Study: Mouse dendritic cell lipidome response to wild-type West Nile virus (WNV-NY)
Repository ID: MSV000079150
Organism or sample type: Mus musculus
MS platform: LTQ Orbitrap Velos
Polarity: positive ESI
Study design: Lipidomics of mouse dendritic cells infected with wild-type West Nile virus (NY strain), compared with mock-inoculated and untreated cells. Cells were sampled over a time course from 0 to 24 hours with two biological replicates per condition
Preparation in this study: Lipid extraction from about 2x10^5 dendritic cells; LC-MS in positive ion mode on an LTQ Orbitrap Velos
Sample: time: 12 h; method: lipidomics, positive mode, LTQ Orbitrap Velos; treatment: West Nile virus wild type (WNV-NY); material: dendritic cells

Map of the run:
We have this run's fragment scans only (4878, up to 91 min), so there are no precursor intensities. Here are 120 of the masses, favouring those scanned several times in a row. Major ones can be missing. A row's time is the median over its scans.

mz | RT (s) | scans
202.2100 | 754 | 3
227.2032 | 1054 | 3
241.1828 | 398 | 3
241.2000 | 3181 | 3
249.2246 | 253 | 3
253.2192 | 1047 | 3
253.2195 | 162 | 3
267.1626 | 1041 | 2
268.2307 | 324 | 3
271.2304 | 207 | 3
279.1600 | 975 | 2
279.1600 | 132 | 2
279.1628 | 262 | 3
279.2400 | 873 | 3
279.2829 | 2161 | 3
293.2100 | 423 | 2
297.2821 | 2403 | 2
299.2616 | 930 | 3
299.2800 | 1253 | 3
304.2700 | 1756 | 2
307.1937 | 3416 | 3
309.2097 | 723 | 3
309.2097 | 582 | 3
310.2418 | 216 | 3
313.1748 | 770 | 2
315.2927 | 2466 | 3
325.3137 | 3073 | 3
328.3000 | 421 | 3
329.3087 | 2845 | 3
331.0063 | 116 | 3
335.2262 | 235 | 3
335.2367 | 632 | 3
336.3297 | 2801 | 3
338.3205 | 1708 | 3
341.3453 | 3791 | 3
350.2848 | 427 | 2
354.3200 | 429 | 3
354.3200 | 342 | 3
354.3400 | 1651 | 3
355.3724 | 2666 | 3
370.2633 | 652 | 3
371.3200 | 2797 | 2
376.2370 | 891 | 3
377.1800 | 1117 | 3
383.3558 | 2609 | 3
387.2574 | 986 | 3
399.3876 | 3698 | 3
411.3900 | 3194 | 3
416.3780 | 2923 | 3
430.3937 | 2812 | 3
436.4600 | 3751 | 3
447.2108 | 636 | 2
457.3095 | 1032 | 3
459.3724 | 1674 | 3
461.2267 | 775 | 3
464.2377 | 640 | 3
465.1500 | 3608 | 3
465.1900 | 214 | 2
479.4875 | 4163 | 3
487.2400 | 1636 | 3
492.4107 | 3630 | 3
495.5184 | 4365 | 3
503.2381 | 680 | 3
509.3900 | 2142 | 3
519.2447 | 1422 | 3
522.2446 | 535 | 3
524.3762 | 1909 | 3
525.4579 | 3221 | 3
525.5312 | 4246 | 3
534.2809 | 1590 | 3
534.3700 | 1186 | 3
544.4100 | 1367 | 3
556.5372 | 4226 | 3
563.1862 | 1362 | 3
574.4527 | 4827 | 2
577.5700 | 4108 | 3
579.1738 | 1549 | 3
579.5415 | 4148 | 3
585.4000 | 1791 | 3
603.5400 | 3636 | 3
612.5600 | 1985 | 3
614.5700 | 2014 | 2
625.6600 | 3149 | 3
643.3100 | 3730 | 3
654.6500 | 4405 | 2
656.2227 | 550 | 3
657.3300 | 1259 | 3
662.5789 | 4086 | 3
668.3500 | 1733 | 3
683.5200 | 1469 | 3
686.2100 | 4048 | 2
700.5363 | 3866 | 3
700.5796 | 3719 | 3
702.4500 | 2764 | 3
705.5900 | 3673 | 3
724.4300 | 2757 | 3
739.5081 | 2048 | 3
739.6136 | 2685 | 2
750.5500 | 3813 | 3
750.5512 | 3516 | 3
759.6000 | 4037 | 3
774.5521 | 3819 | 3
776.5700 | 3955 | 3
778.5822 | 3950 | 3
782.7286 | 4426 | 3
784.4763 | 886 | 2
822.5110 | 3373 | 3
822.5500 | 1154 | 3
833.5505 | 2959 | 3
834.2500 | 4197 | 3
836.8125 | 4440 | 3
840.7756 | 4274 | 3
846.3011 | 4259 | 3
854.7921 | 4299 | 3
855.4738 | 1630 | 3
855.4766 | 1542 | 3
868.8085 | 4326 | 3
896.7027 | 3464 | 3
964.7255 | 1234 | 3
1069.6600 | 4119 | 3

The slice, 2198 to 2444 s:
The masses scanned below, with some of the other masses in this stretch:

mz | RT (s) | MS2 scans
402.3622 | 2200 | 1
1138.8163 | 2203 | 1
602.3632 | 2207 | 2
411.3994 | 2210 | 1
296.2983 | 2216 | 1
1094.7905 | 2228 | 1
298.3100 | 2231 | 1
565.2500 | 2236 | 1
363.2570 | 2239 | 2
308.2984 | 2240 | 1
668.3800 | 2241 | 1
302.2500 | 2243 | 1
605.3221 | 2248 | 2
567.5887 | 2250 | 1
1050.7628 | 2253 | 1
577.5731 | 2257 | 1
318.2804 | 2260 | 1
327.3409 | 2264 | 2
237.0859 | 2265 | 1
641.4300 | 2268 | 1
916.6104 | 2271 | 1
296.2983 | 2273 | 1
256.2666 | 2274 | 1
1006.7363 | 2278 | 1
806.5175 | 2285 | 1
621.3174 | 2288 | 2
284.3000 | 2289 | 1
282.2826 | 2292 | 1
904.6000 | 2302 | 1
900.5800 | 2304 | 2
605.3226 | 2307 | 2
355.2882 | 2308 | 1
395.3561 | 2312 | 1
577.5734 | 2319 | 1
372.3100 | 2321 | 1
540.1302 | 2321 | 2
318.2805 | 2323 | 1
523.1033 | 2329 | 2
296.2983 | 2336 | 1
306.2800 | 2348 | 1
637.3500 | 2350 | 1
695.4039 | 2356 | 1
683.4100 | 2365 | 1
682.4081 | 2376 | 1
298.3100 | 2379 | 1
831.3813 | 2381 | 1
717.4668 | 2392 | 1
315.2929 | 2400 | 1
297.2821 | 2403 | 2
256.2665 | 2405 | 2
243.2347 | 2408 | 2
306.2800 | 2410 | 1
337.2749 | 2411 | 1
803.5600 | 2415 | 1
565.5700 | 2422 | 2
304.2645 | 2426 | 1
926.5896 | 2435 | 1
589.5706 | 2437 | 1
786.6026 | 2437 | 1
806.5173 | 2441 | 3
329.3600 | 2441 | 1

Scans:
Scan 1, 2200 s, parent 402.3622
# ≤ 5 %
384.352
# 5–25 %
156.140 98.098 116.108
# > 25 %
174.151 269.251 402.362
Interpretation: Ion C23H48NO4+, likely [M+H]+ of C23H47NO4; structure open.
Peaks:
  98.098 C6H12N+
  116.108 C6H14NO+
  156.140 C9H18NO+
  174.151 C9H20NO2+
  269.251 C17H33O2+
  402.362 C23H48NO4+ precursor

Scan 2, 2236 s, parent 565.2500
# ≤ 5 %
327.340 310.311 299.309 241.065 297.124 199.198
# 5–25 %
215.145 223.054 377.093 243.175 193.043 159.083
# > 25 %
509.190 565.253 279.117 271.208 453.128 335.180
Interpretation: Ion formula probably C29H43O7P2+.
Peaks:
  159.083 C11H11O+
  215.145 C15H19O+
  243.175 C17H23O+
  271.208 C19H27O+
  377.093 C15H23O7P2+
  453.128 C21H27O7P2+
  509.190 C25H35O7P2+ loss of C4H8
  565.253 C29H43O7P2+ precursor

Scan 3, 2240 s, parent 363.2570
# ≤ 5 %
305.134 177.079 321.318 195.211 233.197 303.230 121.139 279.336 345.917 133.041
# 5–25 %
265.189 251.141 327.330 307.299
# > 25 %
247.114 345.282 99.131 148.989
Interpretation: Ion formula probably C22H35O4+. A better scan would help confirm this. Some main peaks are unassigned, so the spectrum may be mixed.

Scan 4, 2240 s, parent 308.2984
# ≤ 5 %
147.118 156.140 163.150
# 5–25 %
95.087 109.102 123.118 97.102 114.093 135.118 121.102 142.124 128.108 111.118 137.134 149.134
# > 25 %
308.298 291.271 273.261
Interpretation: Likely the lipid FA 20:2 amide (C20H37NO, [M+H]+).
Peaks:
  95.087 C7H11+
  97.102 C7H13+
  109.102 C8H13+
  111.118 C8H15+
  114.093 C6H12NO+
  121.102 C9H13+
  123.118 C9H15+
  128.108 C7H14NO+
  135.118 C10H15+
  137.134 C10H17+
  142.124 C8H16NO+
  147.118 C11H15+
  149.134 C11H17+
  156.140 C9H18NO+
  163.150 C12H19+
  273.261 C20H33+ loss of H2O + NH3
  291.271 C20H35O+ loss of NH3
  308.298 C20H38NO+ precursor

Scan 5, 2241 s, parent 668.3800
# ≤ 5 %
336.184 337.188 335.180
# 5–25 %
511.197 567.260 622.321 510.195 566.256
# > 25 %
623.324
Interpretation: Formula candidates: C31H59NO12P+ 0.26. Neutral losses: C2H7N to 623.324.

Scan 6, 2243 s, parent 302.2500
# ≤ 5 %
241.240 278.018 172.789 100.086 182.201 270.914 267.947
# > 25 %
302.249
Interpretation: Ion formula probably C20H32NO+.

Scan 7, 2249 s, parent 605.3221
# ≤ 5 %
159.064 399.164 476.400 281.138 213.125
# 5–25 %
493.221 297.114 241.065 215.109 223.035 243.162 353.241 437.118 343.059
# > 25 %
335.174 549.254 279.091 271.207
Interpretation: Likely Bis (2,4-di-tert-butylphenyl) pentaerythritol diphosphite, CC(C)(C)c1ccc(OP2OCC3(CO2)COP(Oc2ccc(C(C)(C)C)cc2C(C)(C)C)OC3)c(C(C)(C)C)c1 (C33H50O6P2, [M+H]+). Likely class: Benzene and substituted derivatives. A better scan would help confirm this.
Chance of each structure for C33H50O6P2 [M+H]+:
  Bis (2,4-di-tert-butylphenyl) pentaerythritol diphosphite, CC(C)(C)c1ccc(OP2OCC3(CO2)COP(Oc2ccc(C(C)(C)C)cc2C(C)(C)C)OC3)c(C(C)(C)C)c1 73%
  something else 27%
Peaks:
  271.207 C19H27O+
  549.254 C29H43O6P2+ loss of C4H8

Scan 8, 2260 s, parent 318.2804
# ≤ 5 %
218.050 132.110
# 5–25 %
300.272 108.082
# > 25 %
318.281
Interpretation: The ion is C21H36NO+.
Peaks:
  108.082 C7H10N+
  300.272 C21H34N+ loss of H2O
  318.281 C21H36NO+ precursor

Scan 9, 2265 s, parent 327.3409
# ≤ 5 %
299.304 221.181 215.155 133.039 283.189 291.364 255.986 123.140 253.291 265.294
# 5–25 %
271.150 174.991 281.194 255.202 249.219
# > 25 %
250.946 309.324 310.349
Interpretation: The ion is C20H43N2O+. A better scan would help confirm this. Some main peaks are unassigned, so the spectrum may be mixed.

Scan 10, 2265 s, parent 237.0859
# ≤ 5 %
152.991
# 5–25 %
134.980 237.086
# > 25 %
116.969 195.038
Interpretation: Likely calcium adduct ion: CaC8H21O3S+.

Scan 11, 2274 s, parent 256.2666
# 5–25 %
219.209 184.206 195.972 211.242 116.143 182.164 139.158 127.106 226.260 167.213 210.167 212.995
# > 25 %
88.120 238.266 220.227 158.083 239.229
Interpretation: Ion formula probably C16H34NO+. A better scan would help confirm this.

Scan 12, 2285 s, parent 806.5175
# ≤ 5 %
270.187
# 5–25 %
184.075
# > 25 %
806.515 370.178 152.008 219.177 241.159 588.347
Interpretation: [M+Na]+ of C48H69N3O6; a weak lead is CC(C)Cc1cc(Cn2c(=O)n(Cc3cc(CC(C)C)c(O)c(C(C)(C)C)c3)c(=O)n(Cc3cc(CC(C)C)c(O)c(C(C)(C)C)c3)c2=O)cc(C(C)(C)C)c1O or something close to it. Likely class: Benzene and substituted derivatives.
Peaks:
  152.008 C3H3N3NaO3+
  806.515 C48H69N3NaO6+ precursor

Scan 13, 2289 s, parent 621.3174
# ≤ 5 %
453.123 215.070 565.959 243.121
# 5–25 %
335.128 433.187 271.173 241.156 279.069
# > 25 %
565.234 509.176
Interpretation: The ion is C33H51O7P2+. A better scan would help confirm this. Some main peaks are unassigned, so the spectrum may be mixed.

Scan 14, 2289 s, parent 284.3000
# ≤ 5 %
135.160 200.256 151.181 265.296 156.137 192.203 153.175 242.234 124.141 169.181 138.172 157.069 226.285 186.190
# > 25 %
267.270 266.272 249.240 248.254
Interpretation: Ion formula probably C18H38NO+. A better scan would help confirm this.
Peaks:
  267.270 C18H35O+ loss of NH3

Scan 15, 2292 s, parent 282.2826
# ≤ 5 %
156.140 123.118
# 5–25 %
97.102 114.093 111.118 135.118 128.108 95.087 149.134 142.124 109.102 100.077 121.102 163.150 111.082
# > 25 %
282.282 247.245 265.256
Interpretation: A weak lead: FA 18:1 amide, C18H35NO, [M+H]+.
Peaks:
  95.087 C7H11+
  97.102 C7H13+
  100.077 C5H10NO+
  109.102 C8H13+
  111.082 C7H11O+
  111.118 C8H15+
  114.093 C6H12NO+
  121.102 C9H13+
  123.118 C9H15+
  128.108 C7H14NO+
  135.118 C10H15+
  142.124 C8H16NO+
  149.134 C11H17+
  156.140 C9H18NO+
  247.245 C18H31+ loss of H2O + NH3
  265.256 C18H33O+ loss of NH3
  282.282 C18H36NO+ precursor

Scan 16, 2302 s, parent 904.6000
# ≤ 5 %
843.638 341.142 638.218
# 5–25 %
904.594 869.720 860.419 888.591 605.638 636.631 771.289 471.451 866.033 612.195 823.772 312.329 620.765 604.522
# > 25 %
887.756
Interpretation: Ion formula probably C47H87NO13P+. Some main peaks are unassigned, so the spectrum may be mixed.

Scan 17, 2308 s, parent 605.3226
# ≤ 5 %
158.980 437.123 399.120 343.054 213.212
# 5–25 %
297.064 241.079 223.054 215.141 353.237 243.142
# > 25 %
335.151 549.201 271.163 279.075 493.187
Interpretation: The ion is C33H51O6P2+. A better scan would help confirm this.

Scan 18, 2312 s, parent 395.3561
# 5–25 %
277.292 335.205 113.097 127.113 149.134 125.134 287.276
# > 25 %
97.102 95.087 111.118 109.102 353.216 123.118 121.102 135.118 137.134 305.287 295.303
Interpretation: The ion is C25H47O3+.
Peaks:
  95.087 C7H11+
  97.102 C7H13+
  109.102 C8H13+
  111.118 C8H15+
  113.097 C7H13O+
  121.102 C9H13+
  123.118 C9H15+
  125.134 C9H17+
  127.113 C8H15O+
  135.118 C10H15+
  137.134 C10H17+
  149.134 C11H17+
  277.292 C20H37+
  295.303 C20H39O+
  305.287 C21H37O+ loss of C4H10O2

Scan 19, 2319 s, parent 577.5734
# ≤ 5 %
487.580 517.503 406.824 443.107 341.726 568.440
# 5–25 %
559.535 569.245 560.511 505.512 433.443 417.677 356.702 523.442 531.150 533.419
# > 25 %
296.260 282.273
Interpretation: Formula candidates: C37H73N2O2+ 0.14.

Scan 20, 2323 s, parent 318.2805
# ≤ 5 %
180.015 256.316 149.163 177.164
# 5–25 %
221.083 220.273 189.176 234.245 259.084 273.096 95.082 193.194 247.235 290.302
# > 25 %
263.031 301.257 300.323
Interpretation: The ion is C19H37NNaO+. This ion alone may not settle the call. Some main peaks are unassigned, so the spectrum may be mixed.

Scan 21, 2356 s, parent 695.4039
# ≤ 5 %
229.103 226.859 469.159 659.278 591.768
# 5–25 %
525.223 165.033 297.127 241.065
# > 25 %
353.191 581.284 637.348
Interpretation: No annotation.

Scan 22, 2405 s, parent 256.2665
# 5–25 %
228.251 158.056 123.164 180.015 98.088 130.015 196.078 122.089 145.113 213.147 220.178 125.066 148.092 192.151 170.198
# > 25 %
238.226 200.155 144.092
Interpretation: Ion formula probably C16H34NO+. A better scan would help confirm this. Some main peaks are unassigned, so the spectrum may be mixed.

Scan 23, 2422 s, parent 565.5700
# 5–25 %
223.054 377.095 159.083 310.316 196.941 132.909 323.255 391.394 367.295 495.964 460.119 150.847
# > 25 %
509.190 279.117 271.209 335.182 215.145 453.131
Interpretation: Ion formula probably C36H73N2O2+.

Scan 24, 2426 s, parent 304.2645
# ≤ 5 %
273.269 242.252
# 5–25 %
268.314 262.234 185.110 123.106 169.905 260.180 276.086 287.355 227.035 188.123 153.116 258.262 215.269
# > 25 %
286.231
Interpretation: Likely the lipid FA 18:1 amide (C18H35NO, [M+Na]+). This ion alone may not settle the call.

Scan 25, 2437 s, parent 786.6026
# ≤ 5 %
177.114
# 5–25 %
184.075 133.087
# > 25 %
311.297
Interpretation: Ion formula probably C40H84NO13+.
Chance of each structure for C40H80O13 [M+NH4]+:
  CCCCCCCCCCCCCCCCCC(=O)OCCOCCOCCOCCOCCOCCOCCOCCOCCOCCOCCO 45%
  something else 55%
Peaks:
  133.087 C6H13O3+
  311.297 C20H39O2+

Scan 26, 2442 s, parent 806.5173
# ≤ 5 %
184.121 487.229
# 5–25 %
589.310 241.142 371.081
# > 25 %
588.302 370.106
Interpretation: Ion C48H69N3NaO6+, likely [M+Na]+ of C48H69N3O6; structure open. Likely class: Benzene and substituted derivatives. A better scan would help confirm this.
Peaks:
  589.310 C36H42N2NaO4+

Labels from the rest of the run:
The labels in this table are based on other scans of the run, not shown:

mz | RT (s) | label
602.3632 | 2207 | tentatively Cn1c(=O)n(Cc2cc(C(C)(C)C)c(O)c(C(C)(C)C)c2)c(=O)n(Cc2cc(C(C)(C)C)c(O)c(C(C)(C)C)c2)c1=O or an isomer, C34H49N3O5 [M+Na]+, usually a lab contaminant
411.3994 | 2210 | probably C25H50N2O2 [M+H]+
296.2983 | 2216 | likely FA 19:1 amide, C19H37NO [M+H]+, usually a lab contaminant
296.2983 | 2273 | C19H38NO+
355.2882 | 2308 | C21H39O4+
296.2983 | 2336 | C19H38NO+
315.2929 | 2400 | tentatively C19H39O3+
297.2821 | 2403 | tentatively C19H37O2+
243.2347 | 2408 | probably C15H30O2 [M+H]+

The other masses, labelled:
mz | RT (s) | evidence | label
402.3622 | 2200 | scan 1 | probably C23H47NO4 [M+H]+
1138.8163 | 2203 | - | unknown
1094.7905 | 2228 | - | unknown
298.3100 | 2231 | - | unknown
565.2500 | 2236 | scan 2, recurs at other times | tentatively C29H43O7P2+ (perhaps background, or a peak's tail)
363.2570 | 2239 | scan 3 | tentatively C22H35O4+ (the spectrum may be mixed)
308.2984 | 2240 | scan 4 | likely FA 20:2 amide, C20H37NO [M+H]+
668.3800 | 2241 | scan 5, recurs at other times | unknown (perhaps background, or a peak's tail)
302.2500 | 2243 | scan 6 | tentatively C20H32NO+
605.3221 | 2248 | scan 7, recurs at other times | likely Bis (2,4-di-tert-butylphenyl) pentaerythritol diphosphite, C33H50O6P2 [M+H]+, usually a lab contaminant (perhaps background, or a peak's tail)
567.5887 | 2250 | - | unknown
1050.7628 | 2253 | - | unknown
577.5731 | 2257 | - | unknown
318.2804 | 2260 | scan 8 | C21H36NO+
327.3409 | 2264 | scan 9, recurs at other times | probably C20H43N2O+ (the spectrum may be mixed) (perhaps background, or a peak's tail)
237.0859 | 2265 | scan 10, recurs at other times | probably a calcium adduct ion (perhaps background, or a peak's tail)
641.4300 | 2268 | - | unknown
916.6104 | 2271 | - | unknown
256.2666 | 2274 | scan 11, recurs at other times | tentatively C16H34NO+ (perhaps background, or a peak's tail)
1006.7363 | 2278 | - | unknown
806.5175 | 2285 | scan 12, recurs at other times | tentatively CC(C)Cc1cc(Cn2c(=O)n(Cc3cc(CC(C)C)c(O)c(C(C)(C)C)c3)c(=O)n(Cc3cc(CC(C)C)c(O)c(C(C)(C)C)c3)c2=O)cc(C(C)(C)C)c1O or an isomer, C48H69N3O6 [M+Na]+, usually a lab contaminant (perhaps background, or a peak's tail)
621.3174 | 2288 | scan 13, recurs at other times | probably C33H51O7P2+ (the spectrum may be mixed) (perhaps background, or a peak's tail)
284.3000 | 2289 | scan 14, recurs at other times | tentatively C18H38NO+ (perhaps background, or a peak's tail)
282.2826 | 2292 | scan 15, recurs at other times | tentatively FA 18:1 amide, C18H35NO [M+H]+, usually a lab contaminant (perhaps background, or a peak's tail)
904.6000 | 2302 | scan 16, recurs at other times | tentatively C47H87NO13P+ (the spectrum may be mixed) (perhaps background, or a peak's tail)
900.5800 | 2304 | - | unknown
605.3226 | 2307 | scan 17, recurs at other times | probably C33H51O6P2+ (perhaps background, or a peak's tail)
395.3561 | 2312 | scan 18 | C25H47O3+
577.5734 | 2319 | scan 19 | unknown
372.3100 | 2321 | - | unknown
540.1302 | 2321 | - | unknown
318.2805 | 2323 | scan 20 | probably C19H37NNaO+ (the spectrum may be mixed)
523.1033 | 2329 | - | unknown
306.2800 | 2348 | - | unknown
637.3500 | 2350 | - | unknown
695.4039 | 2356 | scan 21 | unknown
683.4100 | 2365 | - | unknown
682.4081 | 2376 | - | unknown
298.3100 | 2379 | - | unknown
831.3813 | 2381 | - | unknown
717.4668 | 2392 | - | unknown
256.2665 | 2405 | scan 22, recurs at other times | tentatively C16H34NO+ (the spectrum may be mixed) (perhaps background, or a peak's tail)
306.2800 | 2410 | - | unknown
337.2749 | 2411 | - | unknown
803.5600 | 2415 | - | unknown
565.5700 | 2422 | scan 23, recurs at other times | tentatively C36H73N2O2+ (perhaps background, or a peak's tail)
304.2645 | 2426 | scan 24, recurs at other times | likely FA 18:1 amide, C18H35NO [M+Na]+, usually a lab contaminant (perhaps background, or a peak's tail)
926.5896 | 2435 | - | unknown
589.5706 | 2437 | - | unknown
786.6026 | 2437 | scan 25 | tentatively C40H84NO13+
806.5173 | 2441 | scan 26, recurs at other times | probably C48H69N3O6 [M+Na]+ (perhaps background, or a peak's tail)
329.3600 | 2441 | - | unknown